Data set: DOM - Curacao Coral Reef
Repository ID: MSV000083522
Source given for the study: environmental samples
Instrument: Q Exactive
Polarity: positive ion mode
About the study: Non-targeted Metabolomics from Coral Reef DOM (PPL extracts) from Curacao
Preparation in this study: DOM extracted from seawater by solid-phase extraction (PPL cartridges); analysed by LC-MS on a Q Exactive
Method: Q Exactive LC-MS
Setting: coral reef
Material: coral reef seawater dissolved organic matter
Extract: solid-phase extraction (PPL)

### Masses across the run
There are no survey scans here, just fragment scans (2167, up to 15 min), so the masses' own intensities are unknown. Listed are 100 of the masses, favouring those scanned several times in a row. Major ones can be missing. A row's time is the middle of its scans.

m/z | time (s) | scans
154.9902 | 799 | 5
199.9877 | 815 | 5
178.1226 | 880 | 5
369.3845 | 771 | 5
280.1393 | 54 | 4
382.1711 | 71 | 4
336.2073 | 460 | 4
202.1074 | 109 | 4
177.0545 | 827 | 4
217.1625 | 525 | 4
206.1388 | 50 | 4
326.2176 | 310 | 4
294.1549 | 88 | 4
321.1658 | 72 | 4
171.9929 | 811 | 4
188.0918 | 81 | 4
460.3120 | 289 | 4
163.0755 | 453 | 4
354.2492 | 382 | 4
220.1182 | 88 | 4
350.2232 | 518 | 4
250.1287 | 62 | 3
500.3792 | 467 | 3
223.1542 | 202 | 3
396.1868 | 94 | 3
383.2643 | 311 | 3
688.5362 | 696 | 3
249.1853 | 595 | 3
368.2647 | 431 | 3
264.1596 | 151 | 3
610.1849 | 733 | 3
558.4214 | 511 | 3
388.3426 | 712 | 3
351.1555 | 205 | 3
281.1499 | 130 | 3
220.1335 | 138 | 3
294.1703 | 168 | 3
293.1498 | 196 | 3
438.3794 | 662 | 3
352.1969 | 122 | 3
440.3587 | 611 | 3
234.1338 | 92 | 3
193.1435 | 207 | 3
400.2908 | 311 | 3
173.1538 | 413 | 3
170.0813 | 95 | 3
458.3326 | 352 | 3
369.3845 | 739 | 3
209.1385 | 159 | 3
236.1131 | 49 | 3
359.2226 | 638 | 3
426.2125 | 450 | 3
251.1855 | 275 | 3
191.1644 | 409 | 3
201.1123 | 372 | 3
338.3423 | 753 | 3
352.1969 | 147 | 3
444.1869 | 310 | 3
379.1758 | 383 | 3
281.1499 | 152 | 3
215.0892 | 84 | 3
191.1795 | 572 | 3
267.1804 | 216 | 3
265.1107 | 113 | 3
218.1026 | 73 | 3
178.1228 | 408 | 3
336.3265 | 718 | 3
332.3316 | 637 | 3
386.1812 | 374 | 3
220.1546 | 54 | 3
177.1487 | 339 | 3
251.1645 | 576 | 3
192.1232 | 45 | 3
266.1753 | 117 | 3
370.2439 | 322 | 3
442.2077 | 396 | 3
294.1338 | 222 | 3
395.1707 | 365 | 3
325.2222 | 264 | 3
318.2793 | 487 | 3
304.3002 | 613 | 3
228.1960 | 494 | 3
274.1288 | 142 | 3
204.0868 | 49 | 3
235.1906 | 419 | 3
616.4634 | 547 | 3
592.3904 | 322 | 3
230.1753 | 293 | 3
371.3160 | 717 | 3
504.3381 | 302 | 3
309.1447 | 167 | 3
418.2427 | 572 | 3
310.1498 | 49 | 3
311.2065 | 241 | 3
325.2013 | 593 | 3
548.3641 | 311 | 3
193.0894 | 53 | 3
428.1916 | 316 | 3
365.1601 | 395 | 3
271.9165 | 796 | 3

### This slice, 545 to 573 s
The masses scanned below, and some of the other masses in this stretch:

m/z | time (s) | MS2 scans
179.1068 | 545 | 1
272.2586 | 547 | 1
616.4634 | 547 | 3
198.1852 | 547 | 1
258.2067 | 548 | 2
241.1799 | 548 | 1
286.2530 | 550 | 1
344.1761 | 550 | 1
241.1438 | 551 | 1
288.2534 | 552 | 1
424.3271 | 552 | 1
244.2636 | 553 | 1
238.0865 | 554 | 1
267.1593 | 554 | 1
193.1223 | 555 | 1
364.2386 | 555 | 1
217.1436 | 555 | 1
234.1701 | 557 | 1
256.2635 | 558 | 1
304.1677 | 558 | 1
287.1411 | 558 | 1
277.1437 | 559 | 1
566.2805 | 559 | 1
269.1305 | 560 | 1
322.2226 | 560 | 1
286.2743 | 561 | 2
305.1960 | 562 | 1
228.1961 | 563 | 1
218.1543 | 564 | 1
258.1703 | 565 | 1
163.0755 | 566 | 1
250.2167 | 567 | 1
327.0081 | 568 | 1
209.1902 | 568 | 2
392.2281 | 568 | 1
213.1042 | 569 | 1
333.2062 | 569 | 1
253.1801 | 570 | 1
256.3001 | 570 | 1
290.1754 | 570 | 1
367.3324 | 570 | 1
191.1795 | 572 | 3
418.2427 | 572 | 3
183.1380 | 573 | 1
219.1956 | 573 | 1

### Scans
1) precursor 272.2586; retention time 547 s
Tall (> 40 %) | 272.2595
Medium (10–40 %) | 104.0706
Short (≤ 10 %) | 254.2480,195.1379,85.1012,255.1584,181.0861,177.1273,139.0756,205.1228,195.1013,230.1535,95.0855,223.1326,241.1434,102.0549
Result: The ion is C16H34NO2+.
Candidates for C16H33NO2 [M+H]+, with the chance of each: 2-(Dodecyldimethylammonio)acetate, CCCCCCCCCCCC[N+](C)(C)CC(=O)[O-], p=0.40; other, p=0.60
Assigned peaks: 85.1012 = C6H13+; 104.0706 = C4H10NO2+; 254.2480 = C16H32NO+ (H2O lost); 272.2595 = precursor

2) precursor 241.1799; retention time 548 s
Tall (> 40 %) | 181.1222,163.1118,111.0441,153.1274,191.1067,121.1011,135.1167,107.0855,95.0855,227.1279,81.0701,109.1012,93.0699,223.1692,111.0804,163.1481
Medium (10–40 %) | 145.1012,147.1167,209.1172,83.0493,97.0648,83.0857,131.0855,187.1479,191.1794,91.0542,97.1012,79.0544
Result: The ion is C14H25O3+.
Assigned peaks: 79.0544 = C6H7+; 81.0701 = C6H9+; 83.0493 = C5H7O+; 83.0857 = C6H11+; 91.0542 = C7H7+; 93.0699 = C7H9+; 95.0855 = C7H11+; 97.0648 = C6H9O+; 97.1012 = C7H13+; 107.0855 = C8H11+; 109.1012 = C8H13+; 111.0441 = C6H7O2+; 111.0804 = C7H11O+; 121.1011 = C9H13+; 131.0855 = C10H11+; 135.1167 = C10H15+; 145.1012 = C11H13+; 147.1167 = C11H15+; 153.1274 = C10H17O+ (C4H8O2 lost); 163.1118 = C11H15O+; 163.1481 = C12H19+ (C2H6O3 lost); 181.1222 = C11H17O2+ (C3H8O lost); 187.1479 = C14H19+ (3 H2O lost); 223.1692 = C14H23O2+ (H2O lost)

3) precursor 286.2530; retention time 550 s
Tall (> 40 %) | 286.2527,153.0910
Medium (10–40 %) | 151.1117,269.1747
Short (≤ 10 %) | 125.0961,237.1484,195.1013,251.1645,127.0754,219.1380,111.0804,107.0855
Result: No confident formula. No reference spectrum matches.

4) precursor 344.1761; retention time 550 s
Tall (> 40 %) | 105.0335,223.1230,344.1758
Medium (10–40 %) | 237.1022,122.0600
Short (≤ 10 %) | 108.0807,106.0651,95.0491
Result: C22H22N3O+; most likely C22H21N3O as [M+H]+. No structure assigned.
Candidates for C22H21N3O [M+H]+, with the chance of each: N-[N'-(2,6-dimethylphenyl)-N-phenylcarbamimidoyl]benzamide, Cc1cccc(C)c1N=C(NC(=O)c1ccccc1)Nc1ccccc1, p=0.10; O=C(c1ccccc1)N1CCC2(CC1)Nc1ccccc1-n1cccc12, p=0.08; N-[N'-benzyl-N-(4-methylphenyl)carbamimidoyl]benzamide, Cc1ccc(NC(=NCc2ccccc2)NC(=O)c2ccccc2)cc1, p=0.07; CN(C)c1ccc(C(=NNC(=O)c2ccccc2)c2ccccc2)cc1, p=0.04; other, p=0.71
Assigned peaks: 105.0335 = C7H5O+; 106.0651 = C7H8N+; 108.0807 = C7H10N+; 122.0600 = C7H8NO+; 223.1230 = C15H15N2+; 237.1022 = C15H13N2O+; 344.1758 = precursor

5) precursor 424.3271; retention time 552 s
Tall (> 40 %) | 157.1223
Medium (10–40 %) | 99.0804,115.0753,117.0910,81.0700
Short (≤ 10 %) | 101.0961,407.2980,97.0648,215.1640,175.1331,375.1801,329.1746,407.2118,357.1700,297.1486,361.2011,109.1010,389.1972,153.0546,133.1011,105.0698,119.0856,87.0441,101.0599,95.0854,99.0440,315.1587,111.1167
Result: Tentatively C=CCOCC(C)OCC(C)OCC(C)OCC(C)OCC(C)OCC(C)O or a related isomer (C21H42O7, [M+NH4]+).
Candidates for C21H42O7 [M+NH4]+, with the chance of each: C=CCOCC(C)OCC(C)OCC(C)OCC(C)OCC(C)OCC(C)O, p=0.41; other, p=0.59
Assigned peaks: 81.0700 = C6H9+; 97.0648 = C6H9O+; 99.0804 = C6H11O+; 101.0961 = C6H13O+; 115.0753 = C6H11O2+; 117.0910 = C6H13O2+; 157.1223 = C9H17O2+; 175.1331 = C9H19O3+; 215.1640 = C12H23O3+

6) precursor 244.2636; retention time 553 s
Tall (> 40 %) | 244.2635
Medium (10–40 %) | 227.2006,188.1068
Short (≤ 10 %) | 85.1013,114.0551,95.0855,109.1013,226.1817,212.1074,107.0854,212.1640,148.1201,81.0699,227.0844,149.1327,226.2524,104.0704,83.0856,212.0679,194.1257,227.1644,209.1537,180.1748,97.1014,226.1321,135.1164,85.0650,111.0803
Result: Ion formula probably C15H34NO+. The call may need more than this one scan.

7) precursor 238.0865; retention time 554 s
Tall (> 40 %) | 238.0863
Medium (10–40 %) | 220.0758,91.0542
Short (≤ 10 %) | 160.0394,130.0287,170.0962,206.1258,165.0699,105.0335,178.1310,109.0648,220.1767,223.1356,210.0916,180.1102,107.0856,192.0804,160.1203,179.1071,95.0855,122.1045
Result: The ion is C15H12NO2+.
Assigned peaks: 91.0542 = C7H7+; 105.0335 = C7H5O+; 160.0394 = C9H6NO2+ (C6H6 lost); 165.0699 = C13H9+ (C2H3NO2 lost); 210.0916 = C14H12NO+ (CO lost); 220.0758 = C15H10NO+ (H2O lost); 238.0863 = precursor

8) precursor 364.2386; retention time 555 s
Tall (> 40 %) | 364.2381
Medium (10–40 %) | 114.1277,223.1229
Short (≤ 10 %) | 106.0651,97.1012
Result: C23H30N3O+; most likely C23H29N3O as [M+H]+. No structure assigned.
Assigned peaks: 106.0651 = C7H8N+; 114.1277 = C7H16N+; 223.1229 = C15H15N2+; 364.2381 = precursor

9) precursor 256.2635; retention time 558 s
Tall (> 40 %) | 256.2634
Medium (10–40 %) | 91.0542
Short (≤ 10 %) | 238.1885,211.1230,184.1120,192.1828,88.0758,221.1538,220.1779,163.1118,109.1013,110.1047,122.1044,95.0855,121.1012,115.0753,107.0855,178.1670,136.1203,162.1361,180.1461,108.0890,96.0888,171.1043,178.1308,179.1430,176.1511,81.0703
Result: Ion formula probably C16H34NO+.

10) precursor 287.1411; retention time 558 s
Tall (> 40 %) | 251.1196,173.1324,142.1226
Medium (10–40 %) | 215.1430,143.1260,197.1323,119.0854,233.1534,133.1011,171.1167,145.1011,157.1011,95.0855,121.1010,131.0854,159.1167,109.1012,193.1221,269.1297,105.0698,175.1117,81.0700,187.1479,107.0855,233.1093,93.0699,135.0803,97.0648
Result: Mass differences fit H2O to 269.1297, 2 H2O to 251.1196, 3 H2O to 233.1093. Low-mass fragments fit 173.1324 C13H17+, 171.1167 C13H15+, 159.1167 C12H15+, 157.1011 C12H13+, 145.1011 C11H13+, 142.1226 C8H16NO+, 135.0803 C9H11O+, 133.1011 C10H13+, 131.0854 C10H11+, 121.1010 C9H13+, 119.0854 C9H11+, 109.1012 C8H13+, 107.0855 C8H11+, 105.0698 C8H9+, 97.0648 C6H9O+, 95.0855 C7H11+, 93.0699 C7H9+, 81.0700 C6H9+. No confident formula. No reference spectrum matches.

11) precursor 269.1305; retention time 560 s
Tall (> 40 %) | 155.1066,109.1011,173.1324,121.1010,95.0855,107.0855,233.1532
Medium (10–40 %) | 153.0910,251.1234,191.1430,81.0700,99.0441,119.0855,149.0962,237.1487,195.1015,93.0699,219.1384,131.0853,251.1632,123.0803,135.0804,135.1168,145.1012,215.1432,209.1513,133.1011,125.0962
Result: Ion formula probably C15H22ClO2+.
Assigned peaks: 81.0700 = C6H9+; 93.0699 = C7H9+; 95.0855 = C7H11+; 99.0441 = C5H7O2+; 107.0855 = C8H11+; 109.1011 = C8H13+; 119.0855 = C9H11+; 121.1010 = C9H13+; 123.0803 = C8H11O+; 125.0962 = C8H13O+; 131.0853 = C10H11+; 133.1011 = C10H13+; 135.0804 = C9H11O+; 135.1168 = C10H15+; 145.1012 = C11H13+; 149.0962 = C10H13O+; 153.0910 = C9H13O2+; 155.1066 = C9H15O2+; 173.1324 = C13H17+ (C2H5ClO2 lost); 191.1430 = C13H19O+ (C2H3ClO lost); 215.1432 = C15H19O+; 219.1384 = C14H19O2+ (CH3Cl lost); 233.1532 = C15H21O2+ (HCl lost)

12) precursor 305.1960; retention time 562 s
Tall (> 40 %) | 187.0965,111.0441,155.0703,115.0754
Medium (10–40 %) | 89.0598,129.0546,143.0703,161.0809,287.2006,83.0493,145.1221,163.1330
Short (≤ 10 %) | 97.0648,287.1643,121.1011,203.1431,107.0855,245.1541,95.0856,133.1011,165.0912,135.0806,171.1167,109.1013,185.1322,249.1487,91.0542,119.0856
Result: C15H29O6+; most likely C15H28O6 as [M+H]+. No structure assigned. Class: Fatty Acyls.
Assigned peaks: 83.0493 = C5H7O+; 89.0598 = C4H9O2+; 91.0542 = C7H7+; 95.0856 = C7H11+; 97.0648 = C6H9O+; 107.0855 = C8H11+; 109.1013 = C8H13+; 111.0441 = C6H7O2+; 115.0754 = C6H11O2+; 119.0856 = C9H11+; 121.1011 = C9H13+; 129.0546 = C6H9O3+; 133.1011 = C10H13+; 135.0806 = C9H11O+; 143.0703 = C7H11O3+; 145.1221 = C8H17O2+; 155.0703 = C8H11O3+; 161.0809 = C7H13O4+; 163.1330 = C8H19O3+; 165.0912 = C10H13O2+; 171.1167 = C13H15+; 185.1322 = C14H17+; 187.0965 = C9H15O4+; 203.1431 = C14H19O+

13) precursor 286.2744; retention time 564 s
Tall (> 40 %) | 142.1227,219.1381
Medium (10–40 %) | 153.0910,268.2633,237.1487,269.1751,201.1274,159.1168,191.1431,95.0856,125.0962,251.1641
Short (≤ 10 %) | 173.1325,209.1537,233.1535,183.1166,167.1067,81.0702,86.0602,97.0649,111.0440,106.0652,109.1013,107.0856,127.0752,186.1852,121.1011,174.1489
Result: The ion is C17H36NO2+.

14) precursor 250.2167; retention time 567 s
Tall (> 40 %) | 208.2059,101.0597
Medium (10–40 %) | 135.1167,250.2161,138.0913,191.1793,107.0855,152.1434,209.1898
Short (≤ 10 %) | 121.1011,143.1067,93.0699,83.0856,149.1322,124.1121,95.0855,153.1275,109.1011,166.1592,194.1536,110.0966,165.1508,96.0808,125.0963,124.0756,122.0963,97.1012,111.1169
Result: The ion is C16H28NO+.
Assigned peaks: 83.0856 = C6H11+; 93.0699 = C7H9+; 95.0855 = C7H11+; 107.0855 = C8H11+; 109.1011 = C8H13+; 121.1011 = C9H13+; 124.1121 = C8H14N+; 135.1167 = C10H15+; 138.0913 = C8H12NO+; 149.1322 = C11H17+; 152.1434 = C10H18N+ (C6H10O lost); 153.1275 = C10H17O+ (C6H11N lost); 166.1592 = C11H20N+ (C5H8O lost); 191.1793 = C14H23+ (C2H5NO lost); 194.1536 = C12H20NO+ (C4H8 lost); 208.2059 = C14H26N+ (C2H2O lost); 209.1898 = C14H25O+ (C2H3N lost); 250.2161 = precursor

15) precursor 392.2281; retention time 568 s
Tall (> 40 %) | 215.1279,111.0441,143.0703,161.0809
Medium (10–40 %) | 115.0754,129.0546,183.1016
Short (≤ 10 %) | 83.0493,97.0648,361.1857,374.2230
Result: C18H34NO8+; most likely C18H30O8 as [M+NH4]+. No structure assigned.
Candidates for C18H30O8 [M+NH4]+, with the chance of each: COC(=O)CCCCC(=O)OCCCCOC(=O)CCCCC(=O)OC, p=0.31; other, p=0.69
Assigned peaks: 83.0493 = C5H7O+; 97.0648 = C6H9O+; 111.0441 = C6H7O2+; 115.0754 = C6H11O2+; 129.0546 = C6H9O3+; 143.0703 = C7H11O3+; 161.0809 = C7H13O4+; 183.1016 = C10H15O3+; 215.1279 = C11H19O4+; 361.1857 = C17H29O8+ (CH5N lost)

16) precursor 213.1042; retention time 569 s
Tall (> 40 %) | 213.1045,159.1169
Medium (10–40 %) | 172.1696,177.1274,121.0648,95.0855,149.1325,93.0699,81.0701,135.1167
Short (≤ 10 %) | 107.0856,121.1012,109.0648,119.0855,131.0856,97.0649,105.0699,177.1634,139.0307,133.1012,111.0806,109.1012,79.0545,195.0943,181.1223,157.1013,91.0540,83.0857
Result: Ion formula probably C12H18ClO+.
Candidates for C12H17ClO [M+H]+, with the chance of each: CC1(Cl)C(=O)CC2CCC=CCCC21, p=0.13; 2-methylundeca-5,7,9-trienoyl chloride, CC=CC=CC=CCCC(C)C(=O)Cl, p=0.03; 3-chloro-6-ethyl-6-methyl-2-prop-2-enylcyclohex-2-en-1-one, C=CCC1=C(Cl)CCC(C)(CC)C1=O, p=0.03; other, p=0.81
Assigned peaks: 79.0545 = C6H7+; 81.0701 = C6H9+; 83.0857 = C6H11+; 91.0540 = C7H7+; 93.0699 = C7H9+; 95.0855 = C7H11+; 97.0649 = C6H9O+; 105.0699 = C8H9+; 107.0856 = C8H11+; 109.0648 = C7H9O+; 109.1012 = C8H13+; 111.0806 = C7H11O+; 119.0855 = C9H11+ (C3H7ClO lost); 121.0648 = C8H9O+ (C4H9Cl lost); 121.1012 = C9H13+ (C3H5ClO lost); 131.0856 = C10H11+; 133.1012 = C10H13+ (C2H5ClO lost); 135.1167 = C10H15+ (C2H3ClO lost); 139.0307 = C8H8Cl+ (C4H10O lost); 149.1325 = C11H17+ (CHClO lost); 159.1169 = C12H15+; 177.1274 = C12H17O+ (HCl lost); 195.0943 = C12H16Cl+ (H2O lost); 213.1045 = precursor

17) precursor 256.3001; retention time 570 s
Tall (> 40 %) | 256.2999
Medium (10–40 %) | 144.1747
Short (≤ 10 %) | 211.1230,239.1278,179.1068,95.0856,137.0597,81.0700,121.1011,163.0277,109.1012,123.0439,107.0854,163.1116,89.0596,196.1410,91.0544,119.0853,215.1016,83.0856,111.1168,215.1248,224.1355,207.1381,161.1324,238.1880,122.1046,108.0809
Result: Ion formula probably C17H38N+.

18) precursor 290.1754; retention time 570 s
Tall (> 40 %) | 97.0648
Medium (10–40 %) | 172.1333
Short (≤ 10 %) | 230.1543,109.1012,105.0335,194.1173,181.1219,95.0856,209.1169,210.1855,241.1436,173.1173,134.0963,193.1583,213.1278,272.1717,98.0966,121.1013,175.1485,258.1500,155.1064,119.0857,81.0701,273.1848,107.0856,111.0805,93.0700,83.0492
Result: The ion is C17H24NO3+.
Assigned peaks: 95.0856 = C7H11+; 97.0648 = C6H9O+; 98.0966 = C6H12N+; 105.0335 = C7H5O+; 109.1012 = C8H13+; 121.1013 = C9H13+; 134.0963 = C9H12N+; 172.1333 = C9H18NO2+; 173.1173 = C9H17O3+; 175.1485 = C13H19+; 181.1219 = C11H17O2+; 193.1583 = C13H21O+ (C4H3NO2 lost); 194.1173 = C11H16NO2+ (C6H8O lost); 209.1169 = C12H17O3+ (C5H7N lost); 213.1278 = C15H17O+ (C2H7NO2 lost); 230.1543 = C15H20NO+ (C2H4O2 lost)

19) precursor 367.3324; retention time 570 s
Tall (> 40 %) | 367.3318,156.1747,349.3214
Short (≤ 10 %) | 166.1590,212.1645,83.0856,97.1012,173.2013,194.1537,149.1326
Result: C22H43N2O2+; most likely C22H42N2O2 as [M+H]+. No structure assigned.
Candidates for C22H42N2O2 [M+H]+, with the chance of each: O=C1CCCCCCCCCCC(=O)NCCCCCCCCCCN1 (in silico), p=0.10; other, p=0.90
Assigned peaks: 83.0856 = C6H11+; 97.1012 = C7H13+; 156.1747 = C10H22N+; 166.1590 = C11H20N+; 212.1645 = C12H22NO2+; 349.3214 = C22H41N2O+ (H2O lost); 367.3318 = precursor

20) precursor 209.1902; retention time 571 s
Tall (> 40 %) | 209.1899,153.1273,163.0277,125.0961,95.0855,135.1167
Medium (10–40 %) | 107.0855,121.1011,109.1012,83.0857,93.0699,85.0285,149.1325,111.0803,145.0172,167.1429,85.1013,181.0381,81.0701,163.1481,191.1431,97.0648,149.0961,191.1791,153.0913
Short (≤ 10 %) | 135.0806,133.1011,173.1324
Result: The ion is C14H25O+.
Assigned peaks: 81.0701 = C6H9+; 83.0857 = C6H11+; 85.1013 = C6H13+; 93.0699 = C7H9+; 95.0855 = C7H11+; 97.0648 = C6H9O+; 107.0855 = C8H11+; 109.1012 = C8H13+; 111.0803 = C7H11O+ (C7H14 lost); 121.1011 = C9H13+ (C5H12O lost); 125.0961 = C8H13O+ (C6H12 lost); 135.1167 = C10H15+ (C4H10O lost); 149.1325 = C11H17+ (C3H8O lost); 153.1273 = C10H17O+ (C4H8 lost); 163.1481 = C12H19+ (C2H6O lost); 167.1429 = C11H19O+ (C3H6 lost); 191.1791 = C14H23+ (H2O lost); 209.1899 = precursor

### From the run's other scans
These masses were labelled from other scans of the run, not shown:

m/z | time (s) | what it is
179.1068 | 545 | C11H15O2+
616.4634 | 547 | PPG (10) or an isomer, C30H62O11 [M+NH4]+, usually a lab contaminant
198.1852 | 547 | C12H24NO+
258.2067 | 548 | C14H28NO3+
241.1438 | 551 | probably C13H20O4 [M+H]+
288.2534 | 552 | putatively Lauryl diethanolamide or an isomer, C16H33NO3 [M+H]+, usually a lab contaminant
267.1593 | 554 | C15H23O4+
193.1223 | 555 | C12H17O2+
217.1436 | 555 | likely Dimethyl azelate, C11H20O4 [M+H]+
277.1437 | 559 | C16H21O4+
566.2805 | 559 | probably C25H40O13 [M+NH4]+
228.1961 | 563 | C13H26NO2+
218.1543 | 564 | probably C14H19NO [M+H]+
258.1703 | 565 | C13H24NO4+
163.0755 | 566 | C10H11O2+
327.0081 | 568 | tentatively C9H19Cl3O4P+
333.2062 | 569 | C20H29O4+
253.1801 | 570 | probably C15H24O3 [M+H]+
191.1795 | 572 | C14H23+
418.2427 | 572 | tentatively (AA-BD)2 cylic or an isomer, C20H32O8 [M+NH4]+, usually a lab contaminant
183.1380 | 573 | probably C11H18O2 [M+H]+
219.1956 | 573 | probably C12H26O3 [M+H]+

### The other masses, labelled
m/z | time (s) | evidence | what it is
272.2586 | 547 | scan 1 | C16H34NO2+
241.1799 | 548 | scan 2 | C14H25O3+
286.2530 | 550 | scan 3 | unknown
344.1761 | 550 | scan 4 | probably C22H21N3O [M+H]+
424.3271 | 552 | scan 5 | tentatively C=CCOCC(C)OCC(C)OCC(C)OCC(C)OCC(C)OCC(C)O or an isomer, C21H42O7 [M+NH4]+, usually a lab contaminant
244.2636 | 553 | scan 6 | tentatively C15H34NO+
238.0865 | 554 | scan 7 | C15H12NO2+
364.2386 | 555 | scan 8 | probably C23H29N3O [M+H]+
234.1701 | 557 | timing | probably [M+NH4]+ of the molecule that gives 217.1436 (likely Dimethyl azelate)
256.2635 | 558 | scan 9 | tentatively C16H34NO+
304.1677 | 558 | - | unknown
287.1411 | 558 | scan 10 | unknown
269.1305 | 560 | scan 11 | tentatively C15H22ClO2+
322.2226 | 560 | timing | probably [M+NH4]+ of the molecule that gives 305.1960 (C15H28O6)
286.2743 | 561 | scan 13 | probably C17H36NO2+
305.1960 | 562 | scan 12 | probably C15H28O6 [M+H]+
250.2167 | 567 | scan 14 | C16H28NO+
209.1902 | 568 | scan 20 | C14H25O+
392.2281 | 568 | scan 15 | probably C18H30O8 [M+NH4]+
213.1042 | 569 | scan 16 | tentatively C12H18ClO+
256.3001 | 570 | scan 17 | tentatively C17H38N+
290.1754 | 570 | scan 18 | C17H24NO3+
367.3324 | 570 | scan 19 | probably C22H42N2O2 [M+H]+

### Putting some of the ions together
- At 555 s, 2 masses probably come from one molecule, likely Dimethyl azelate (C11H20O4): 217.1436 [M+H]+ and 234.1701 [M+NH4]+.
- At 562 s, 2 masses probably come from one molecule, C15H28O6: 305.1960 [M+H]+ and 322.2226 [M+NH4]+.